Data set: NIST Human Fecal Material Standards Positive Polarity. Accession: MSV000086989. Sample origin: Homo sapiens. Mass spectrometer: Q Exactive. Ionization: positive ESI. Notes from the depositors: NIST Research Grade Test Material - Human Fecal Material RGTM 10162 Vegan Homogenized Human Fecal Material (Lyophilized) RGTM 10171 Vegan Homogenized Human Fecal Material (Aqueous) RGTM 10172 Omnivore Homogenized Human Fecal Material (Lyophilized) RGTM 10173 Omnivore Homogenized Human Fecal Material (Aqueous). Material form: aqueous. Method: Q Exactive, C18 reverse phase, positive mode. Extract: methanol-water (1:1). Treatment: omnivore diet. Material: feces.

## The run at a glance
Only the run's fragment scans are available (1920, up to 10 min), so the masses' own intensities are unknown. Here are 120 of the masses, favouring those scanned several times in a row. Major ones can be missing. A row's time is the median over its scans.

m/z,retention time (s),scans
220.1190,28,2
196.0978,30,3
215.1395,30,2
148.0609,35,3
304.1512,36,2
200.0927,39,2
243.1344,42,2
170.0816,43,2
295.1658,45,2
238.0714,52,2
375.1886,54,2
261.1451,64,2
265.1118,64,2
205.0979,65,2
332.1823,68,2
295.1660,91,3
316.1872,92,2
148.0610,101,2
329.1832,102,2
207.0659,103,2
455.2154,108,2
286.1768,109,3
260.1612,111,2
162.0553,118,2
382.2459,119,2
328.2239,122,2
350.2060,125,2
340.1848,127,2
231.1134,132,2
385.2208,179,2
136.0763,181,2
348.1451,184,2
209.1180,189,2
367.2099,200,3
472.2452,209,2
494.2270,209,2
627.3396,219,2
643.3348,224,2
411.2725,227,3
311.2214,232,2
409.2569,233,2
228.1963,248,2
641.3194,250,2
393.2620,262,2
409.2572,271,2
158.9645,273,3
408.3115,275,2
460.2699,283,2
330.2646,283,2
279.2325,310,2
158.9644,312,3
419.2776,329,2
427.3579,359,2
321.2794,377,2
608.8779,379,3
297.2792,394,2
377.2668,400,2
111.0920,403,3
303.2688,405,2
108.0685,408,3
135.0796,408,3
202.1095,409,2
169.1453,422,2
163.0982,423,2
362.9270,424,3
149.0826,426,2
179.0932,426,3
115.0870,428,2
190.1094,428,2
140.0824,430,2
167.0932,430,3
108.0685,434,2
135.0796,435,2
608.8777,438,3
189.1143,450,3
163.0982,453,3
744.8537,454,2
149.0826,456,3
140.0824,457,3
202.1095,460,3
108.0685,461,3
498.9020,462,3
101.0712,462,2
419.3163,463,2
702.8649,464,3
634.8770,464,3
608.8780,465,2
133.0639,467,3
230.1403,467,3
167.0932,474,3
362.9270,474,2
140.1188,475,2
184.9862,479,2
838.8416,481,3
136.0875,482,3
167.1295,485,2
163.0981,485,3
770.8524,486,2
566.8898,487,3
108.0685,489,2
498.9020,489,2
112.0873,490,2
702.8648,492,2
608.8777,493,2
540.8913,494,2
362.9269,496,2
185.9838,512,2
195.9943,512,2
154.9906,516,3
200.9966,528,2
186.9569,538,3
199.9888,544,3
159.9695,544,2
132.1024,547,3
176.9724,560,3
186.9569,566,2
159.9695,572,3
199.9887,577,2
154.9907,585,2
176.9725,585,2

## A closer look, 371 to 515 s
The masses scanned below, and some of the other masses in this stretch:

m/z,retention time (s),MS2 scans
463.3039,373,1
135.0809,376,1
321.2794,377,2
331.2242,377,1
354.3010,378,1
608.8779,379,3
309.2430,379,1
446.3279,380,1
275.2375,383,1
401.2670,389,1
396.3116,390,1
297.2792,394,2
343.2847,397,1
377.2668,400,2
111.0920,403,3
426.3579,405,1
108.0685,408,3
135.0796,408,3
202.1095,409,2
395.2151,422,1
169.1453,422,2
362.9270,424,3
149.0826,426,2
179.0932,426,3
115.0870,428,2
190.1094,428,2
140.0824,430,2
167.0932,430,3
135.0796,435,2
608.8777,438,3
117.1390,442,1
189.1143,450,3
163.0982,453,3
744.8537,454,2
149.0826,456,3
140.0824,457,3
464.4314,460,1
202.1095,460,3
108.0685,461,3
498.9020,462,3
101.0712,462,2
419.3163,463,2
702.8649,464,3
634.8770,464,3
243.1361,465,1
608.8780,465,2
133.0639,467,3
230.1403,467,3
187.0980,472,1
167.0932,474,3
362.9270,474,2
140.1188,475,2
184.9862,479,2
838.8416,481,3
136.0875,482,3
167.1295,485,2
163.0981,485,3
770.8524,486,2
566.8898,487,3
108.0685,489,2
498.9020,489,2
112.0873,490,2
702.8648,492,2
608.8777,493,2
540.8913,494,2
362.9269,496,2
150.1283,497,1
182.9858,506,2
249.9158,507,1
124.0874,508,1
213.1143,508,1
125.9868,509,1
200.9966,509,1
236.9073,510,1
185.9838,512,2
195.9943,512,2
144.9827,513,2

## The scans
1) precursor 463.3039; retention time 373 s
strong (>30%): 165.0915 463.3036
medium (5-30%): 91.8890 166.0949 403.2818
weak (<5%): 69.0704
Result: Likely formula C25H44O6 ([M+Na]+, ion C25H44NaO6+). This ion alone may not settle the call.
Fragment ions:
- 69.0704 C5H9+
- 165.0915 C10H13O2+
- 463.3036 precursor

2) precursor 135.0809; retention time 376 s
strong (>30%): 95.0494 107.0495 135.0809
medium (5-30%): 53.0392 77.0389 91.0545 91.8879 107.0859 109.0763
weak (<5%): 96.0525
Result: The ion is C9H11O+. Likely class: Phenol ethers.
Fragment ions:
- 53.0392 C4H5+ (C5H6O lost)
- 77.0389 C6H5+ (C3H6O lost)
- 91.0545 C7H7+ (C2H4O lost)
- 95.0494 C6H7O+ (C3H4 lost)
- 107.0495 C7H7O+ (C2H4 lost)
- 107.0859 C8H11+ (CO lost)
- 135.0809 precursor

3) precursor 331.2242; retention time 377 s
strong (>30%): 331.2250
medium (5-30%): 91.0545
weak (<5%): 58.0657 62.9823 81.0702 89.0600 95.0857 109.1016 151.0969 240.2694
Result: A weak lead: FA 18:3;O methyl ester, C19H32O3, [M+Na]+. This ion alone may not settle the call.
Fragment ions:
- 81.0702 C6H9+
- 91.0545 C7H7+
- 95.0857 C7H11+
- 109.1016 C8H13+
- 331.2250 precursor

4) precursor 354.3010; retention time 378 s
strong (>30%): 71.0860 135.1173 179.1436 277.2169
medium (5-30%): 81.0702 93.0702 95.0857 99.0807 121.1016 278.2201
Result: The ion is C21H40NO3+.
Fragment ions:
- 71.0860 C5H11+
- 81.0702 C6H9+
- 93.0702 C7H9+
- 95.0857 C7H11+
- 99.0807 C6H11O+
- 121.1016 C9H13+
- 135.1173 C10H15+
- 179.1436 C12H19O+
- 277.2169 C18H29O2+

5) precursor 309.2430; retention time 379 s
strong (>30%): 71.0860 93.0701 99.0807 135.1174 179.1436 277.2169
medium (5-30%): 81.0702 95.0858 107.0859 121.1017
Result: Comes out with scan 3, and the two masses fit one molecule, C19H32O3, as [M+Na]+ there and [M+H]+ here. So this ion is probably C19H33O3+.
Fragment ions:
- 71.0860 C5H11+
- 81.0702 C6H9+
- 93.0701 C7H9+
- 95.0858 C7H11+
- 99.0807 C6H11O+
- 107.0859 C8H11+
- 121.1017 C9H13+
- 135.1174 C10H15+
- 179.1436 C12H19O+
- 277.2169 C18H29O2+ (CH4O lost)

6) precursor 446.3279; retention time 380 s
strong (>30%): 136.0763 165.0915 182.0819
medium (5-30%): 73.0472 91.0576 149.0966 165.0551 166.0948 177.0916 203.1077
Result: C27H43NO4, [M+H]+: FA 18:1 amide of tyrosine or an isomer (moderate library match). Double-bond position and branching are not determined. Belongs to N-acyl amide.
Fragment ions:
- 136.0763 C8H10NO+
- 149.0966 C10H13O+
- 165.0551 C9H9O3+
- 165.0915 C10H13O2+
- 182.0819 C9H12NO3+

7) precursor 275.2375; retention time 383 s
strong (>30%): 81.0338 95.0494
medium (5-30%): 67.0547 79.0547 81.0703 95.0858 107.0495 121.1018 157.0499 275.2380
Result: The ion is C19H31O+.
Fragment ions:
- 67.0547 C5H7+
- 79.0547 C6H7+
- 81.0338 C5H5O+
- 81.0703 C6H9+
- 95.0494 C6H7O+
- 95.0858 C7H11+
- 107.0495 C7H7O+
- 121.1018 C9H13+
- 275.2380 precursor

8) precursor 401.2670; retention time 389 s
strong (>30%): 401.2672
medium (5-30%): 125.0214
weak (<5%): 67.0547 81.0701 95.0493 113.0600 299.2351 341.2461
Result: Likely formula C23H38O4 ([M+Na]+, ion C23H38NaO4+).
Candidates for C23H38O4 [M+Na]+, with the chance of each:
- Persenone A, CCCCCC=CCC=CCCCCCC=CC(=O)CC(O)COC(C)=O: 0.12
- none of these: 0.88
Fragment ions:
- 67.0547 C5H7+
- 81.0701 C6H9+
- 95.0493 C6H7O+
- 113.0600 C6H9O2+
- 125.0214 C4H6NaO3+
- 299.2351 C19H32NaO+
- 341.2461 C21H34NaO2+ (C2H4O2 lost)
- 401.2672 precursor

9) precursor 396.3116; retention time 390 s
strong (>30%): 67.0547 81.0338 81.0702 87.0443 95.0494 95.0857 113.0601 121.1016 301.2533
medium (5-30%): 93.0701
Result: Appears at about the same time as scan 8, and together they fit one molecule, C23H38O4, as [M+Na]+ there and [M+NH4]+ here. The ion is then C23H42NO4+.
Fragment ions:
- 67.0547 C5H7+
- 81.0338 C5H5O+
- 81.0702 C6H9+
- 87.0443 C4H7O2+
- 93.0701 C7H9+
- 95.0494 C6H7O+
- 95.0857 C7H11+
- 113.0601 C6H9O2+
- 121.1016 C9H13+
- 301.2533 C21H33O+

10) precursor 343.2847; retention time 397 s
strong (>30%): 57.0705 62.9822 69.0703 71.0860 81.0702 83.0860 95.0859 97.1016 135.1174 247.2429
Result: The ion is C20H39O4+.
Fragment ions:
- 57.0705 C4H9+
- 69.0703 C5H9+
- 71.0860 C5H11+
- 81.0702 C6H9+
- 83.0860 C6H11+
- 95.0859 C7H11+
- 97.1016 C7H13+
- 135.1174 C10H15+
- 247.2429 C18H31+

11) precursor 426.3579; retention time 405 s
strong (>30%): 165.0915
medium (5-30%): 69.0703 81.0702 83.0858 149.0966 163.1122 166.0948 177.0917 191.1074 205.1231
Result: Ion formula probably C25H48NO4+. A better scan would help confirm this.
Fragment ions:
- 69.0703 C5H9+
- 81.0702 C6H9+
- 83.0858 C6H11+
- 149.0966 C10H13O+
- 163.1122 C11H15O+
- 165.0915 C10H13O2+
- 177.0917 C11H13O2+
- 191.1074 C12H15O2+
- 205.1231 C13H17O2+

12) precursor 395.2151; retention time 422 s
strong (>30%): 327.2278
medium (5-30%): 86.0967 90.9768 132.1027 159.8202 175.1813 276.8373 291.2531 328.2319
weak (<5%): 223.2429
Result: Fragments with one fitting formula: 132.1027 C6H14NO2+, 86.0967 C5H12N+. Possible markers: 86.0967 (leucine or isoleucine immonium).

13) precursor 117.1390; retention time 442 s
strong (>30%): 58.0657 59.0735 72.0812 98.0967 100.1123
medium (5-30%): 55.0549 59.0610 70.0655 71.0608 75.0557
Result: Ion formula probably C6H17N2+. The call may need more than this one scan.
Fragment ions:
- 55.0549 C4H7+
- 58.0657 C3H8N+ (C3H9N lost)
- 59.0610 C2H7N2+ (C4H10 lost)
- 72.0812 C4H10N+ (C2H7N lost)
- 100.1123 C6H14N+ (NH3 lost)

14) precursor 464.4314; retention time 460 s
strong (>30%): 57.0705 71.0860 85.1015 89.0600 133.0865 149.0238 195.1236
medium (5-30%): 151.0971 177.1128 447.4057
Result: Tentatively 2-[2-[2-(2-octadecoxyethoxy)ethoxy]ethoxy]ethanol, CCCCCCCCCCCCCCCCCCOCCOCCOCCOCCO or a related isomer (C26H54O5, [M+NH4]+). Likely class: Organooxygen compounds.
Candidates for C26H54O5 [M+NH4]+, with the chance of each:
- 2-[2-[2-(2-octadecoxyethoxy)ethoxy]ethoxy]ethanol, CCCCCCCCCCCCCCCCCCOCCOCCOCCOCCO: 0.42
- none of these: 0.58
Fragment ions:
- 57.0705 C4H9+
- 71.0860 C5H11+
- 85.1015 C6H13+
- 151.0971 C6H15O4+
- 195.1236 C8H19O5+
- 447.4057 C26H55O5+ (NH3 lost)

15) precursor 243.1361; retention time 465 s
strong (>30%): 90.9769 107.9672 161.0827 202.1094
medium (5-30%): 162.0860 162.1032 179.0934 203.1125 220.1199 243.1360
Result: The ion is C12H15N6+. This ion alone may not settle the call. Much of the strong signal is not assigned to this ion.

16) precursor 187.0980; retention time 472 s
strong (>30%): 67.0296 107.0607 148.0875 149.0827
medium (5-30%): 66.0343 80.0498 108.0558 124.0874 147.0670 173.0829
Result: Ion formula probably C10H11N4+.
Fragment ions:
- 66.0343 C4H4N+
- 67.0296 C3H3N2+
- 80.0498 C5H6N+
- 107.0607 C6H7N2+ (C4H4N2 lost)
- 108.0558 C5H6N3+ (C5H5N lost)
- 147.0670 C7H7N4+ (C3H4 lost)
- 148.0875 C8H10N3+ (C2HN lost)
- 149.0827 C7H9N4+ (C3H2 lost)
- 173.0829 C9H9N4+ (CH2 lost)

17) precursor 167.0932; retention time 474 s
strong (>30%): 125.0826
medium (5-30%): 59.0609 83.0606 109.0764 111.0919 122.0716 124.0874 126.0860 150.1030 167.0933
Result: Likely formula C7H10N4O ([M+H]+, ion C7H11N4O+). Likely class: Organonitrogen compounds.
Candidates for C7H10N4O [M+H]+, with the chance of each:
- CC(=O)Nc1nc(C)nc(C)n1 (in silico): 0.09
- CC(=O)Nc1nnc(C)c(C)n1 (in silico): 0.05
- N-(4-amino-2-methylpyrimidin-5-yl)acetamide, CC(=O)Nc1cnc(C)nc1N: 0.04
- none of these: 0.82
Fragment ions:
- 59.0609 C2H7N2+
- 83.0606 C4H7N2+ (C3H4N2O lost)
- 109.0764 C6H9N2+ (CH2N2O lost)
- 111.0919 C6H11N2+ (CN2O lost)
- 122.0716 C6H8N3+ (CH3NO lost)
- 124.0874 C6H10N3+ (HNCO lost)
- 125.0826 C5H9N4+ (C2H2O lost)
- 167.0933 precursor

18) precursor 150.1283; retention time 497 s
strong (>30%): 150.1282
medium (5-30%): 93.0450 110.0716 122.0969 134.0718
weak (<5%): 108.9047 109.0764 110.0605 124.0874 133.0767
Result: Ion formula probably C10H16N+.

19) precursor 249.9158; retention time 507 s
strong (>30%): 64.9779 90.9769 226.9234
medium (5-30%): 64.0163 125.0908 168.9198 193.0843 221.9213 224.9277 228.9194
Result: Likely inorganic or metal-containing ion.

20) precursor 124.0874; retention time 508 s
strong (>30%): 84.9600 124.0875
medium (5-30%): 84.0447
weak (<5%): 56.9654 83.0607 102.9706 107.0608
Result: The ion is C6H10N3+. Possibly formed in the source.

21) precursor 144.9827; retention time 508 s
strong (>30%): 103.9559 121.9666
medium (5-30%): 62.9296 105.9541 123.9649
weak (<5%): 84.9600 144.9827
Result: Likely inorganic or metal-containing ion.

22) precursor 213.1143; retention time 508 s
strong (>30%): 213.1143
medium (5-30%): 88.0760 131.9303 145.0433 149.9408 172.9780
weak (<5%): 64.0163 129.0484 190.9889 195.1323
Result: No annotation.

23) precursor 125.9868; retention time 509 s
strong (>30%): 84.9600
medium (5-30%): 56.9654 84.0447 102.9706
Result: Probably not a sample metabolite as such: calcium adduct ion, CaC3H4NO2+.

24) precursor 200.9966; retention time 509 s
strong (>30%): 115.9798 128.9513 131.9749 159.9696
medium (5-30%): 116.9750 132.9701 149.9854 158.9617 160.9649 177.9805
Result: Likely inorganic or metal-containing ion.

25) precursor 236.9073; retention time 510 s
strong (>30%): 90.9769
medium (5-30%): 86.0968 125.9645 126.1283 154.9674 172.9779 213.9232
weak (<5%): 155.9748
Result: Likely inorganic or metal-containing ion.

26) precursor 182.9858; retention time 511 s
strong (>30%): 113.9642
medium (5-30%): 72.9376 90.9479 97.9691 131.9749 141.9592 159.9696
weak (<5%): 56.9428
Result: Likely inorganic or metal-containing ion.

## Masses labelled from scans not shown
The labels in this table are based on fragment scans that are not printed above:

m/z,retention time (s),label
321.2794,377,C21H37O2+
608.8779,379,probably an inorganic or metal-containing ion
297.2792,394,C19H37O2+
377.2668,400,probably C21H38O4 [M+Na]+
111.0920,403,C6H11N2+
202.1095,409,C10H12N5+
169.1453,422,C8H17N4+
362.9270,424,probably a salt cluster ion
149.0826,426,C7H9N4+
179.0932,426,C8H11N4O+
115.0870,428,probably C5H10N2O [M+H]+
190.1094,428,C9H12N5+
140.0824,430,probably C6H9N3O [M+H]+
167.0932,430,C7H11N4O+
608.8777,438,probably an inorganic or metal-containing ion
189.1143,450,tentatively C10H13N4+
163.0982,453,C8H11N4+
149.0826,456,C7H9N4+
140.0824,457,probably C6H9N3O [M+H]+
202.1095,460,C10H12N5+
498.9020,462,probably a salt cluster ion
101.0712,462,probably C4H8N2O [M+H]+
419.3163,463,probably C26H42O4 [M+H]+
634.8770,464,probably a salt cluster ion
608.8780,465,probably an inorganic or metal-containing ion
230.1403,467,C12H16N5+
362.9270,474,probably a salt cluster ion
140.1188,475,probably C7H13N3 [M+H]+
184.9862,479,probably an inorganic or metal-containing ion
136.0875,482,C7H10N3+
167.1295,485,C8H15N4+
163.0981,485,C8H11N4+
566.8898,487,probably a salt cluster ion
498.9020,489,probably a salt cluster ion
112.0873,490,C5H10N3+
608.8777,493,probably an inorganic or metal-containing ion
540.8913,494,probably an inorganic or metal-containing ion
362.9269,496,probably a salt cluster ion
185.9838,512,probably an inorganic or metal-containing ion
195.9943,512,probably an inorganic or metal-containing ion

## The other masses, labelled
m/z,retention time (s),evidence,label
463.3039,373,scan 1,probably C25H44O6 [M+Na]+
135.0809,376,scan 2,C9H11O+
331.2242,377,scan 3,"tentatively FA 18:3;O methyl ester, C19H32O3 [M+Na]+"
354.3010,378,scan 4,C21H40NO3+
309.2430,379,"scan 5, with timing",probably [M+H]+ of the molecule that gives 331.2242 (tentatively FA 18:3;O methyl ester)
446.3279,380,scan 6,"tentatively FA 18:1 amide of tyrosine or an isomer, C27H43NO4 [M+H]+"
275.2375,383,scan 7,C19H31O+
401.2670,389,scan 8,probably C23H38O4 [M+Na]+
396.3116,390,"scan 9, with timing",probably [M+NH4]+ of the molecule that gives 401.2670 (C23H38O4)
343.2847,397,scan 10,C20H39O4+
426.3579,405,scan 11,tentatively C25H48NO4+
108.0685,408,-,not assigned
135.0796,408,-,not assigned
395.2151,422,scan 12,not assigned
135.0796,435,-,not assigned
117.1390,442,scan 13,tentatively C6H17N2+
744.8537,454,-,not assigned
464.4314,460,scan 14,"tentatively 2-[2-[2-(2-octadecoxyethoxy)ethoxy]ethoxy]ethanol or an isomer, C26H54O5 [M+NH4]+, usually a lab contaminant"
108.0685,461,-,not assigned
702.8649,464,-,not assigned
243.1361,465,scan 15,probably C12H15N6+ (the spectrum may be mixed)
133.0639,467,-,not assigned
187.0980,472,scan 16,tentatively C10H11N4+
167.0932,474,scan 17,probably C7H10N4O [M+H]+
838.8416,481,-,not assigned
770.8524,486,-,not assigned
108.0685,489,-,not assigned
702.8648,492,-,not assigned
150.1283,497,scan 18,tentatively C10H16N+
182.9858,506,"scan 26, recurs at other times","probably an inorganic or metal-containing ion (perhaps background, or a peak's tail)"
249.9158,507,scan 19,probably an inorganic or metal-containing ion
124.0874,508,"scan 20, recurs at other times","probably C6H10N3+ (perhaps background, or a peak's tail)"
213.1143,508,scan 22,not assigned
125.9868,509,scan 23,probably a calcium adduct ion
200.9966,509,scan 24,probably an inorganic or metal-containing ion
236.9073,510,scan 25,probably an inorganic or metal-containing ion
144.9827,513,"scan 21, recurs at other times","probably an inorganic or metal-containing ion (perhaps background, or a peak's tail)"

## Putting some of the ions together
- At 377 s, 2 masses probably come from one molecule, tentatively FA 18:3;O methyl ester (C19H32O3): 331.2242 [M+Na]+ and 309.2430 [M+H]+.
- At 389 s, 2 masses probably come from one molecule, C23H38O4: 401.2670 [M+Na]+ and 396.3116 [M+NH4]+.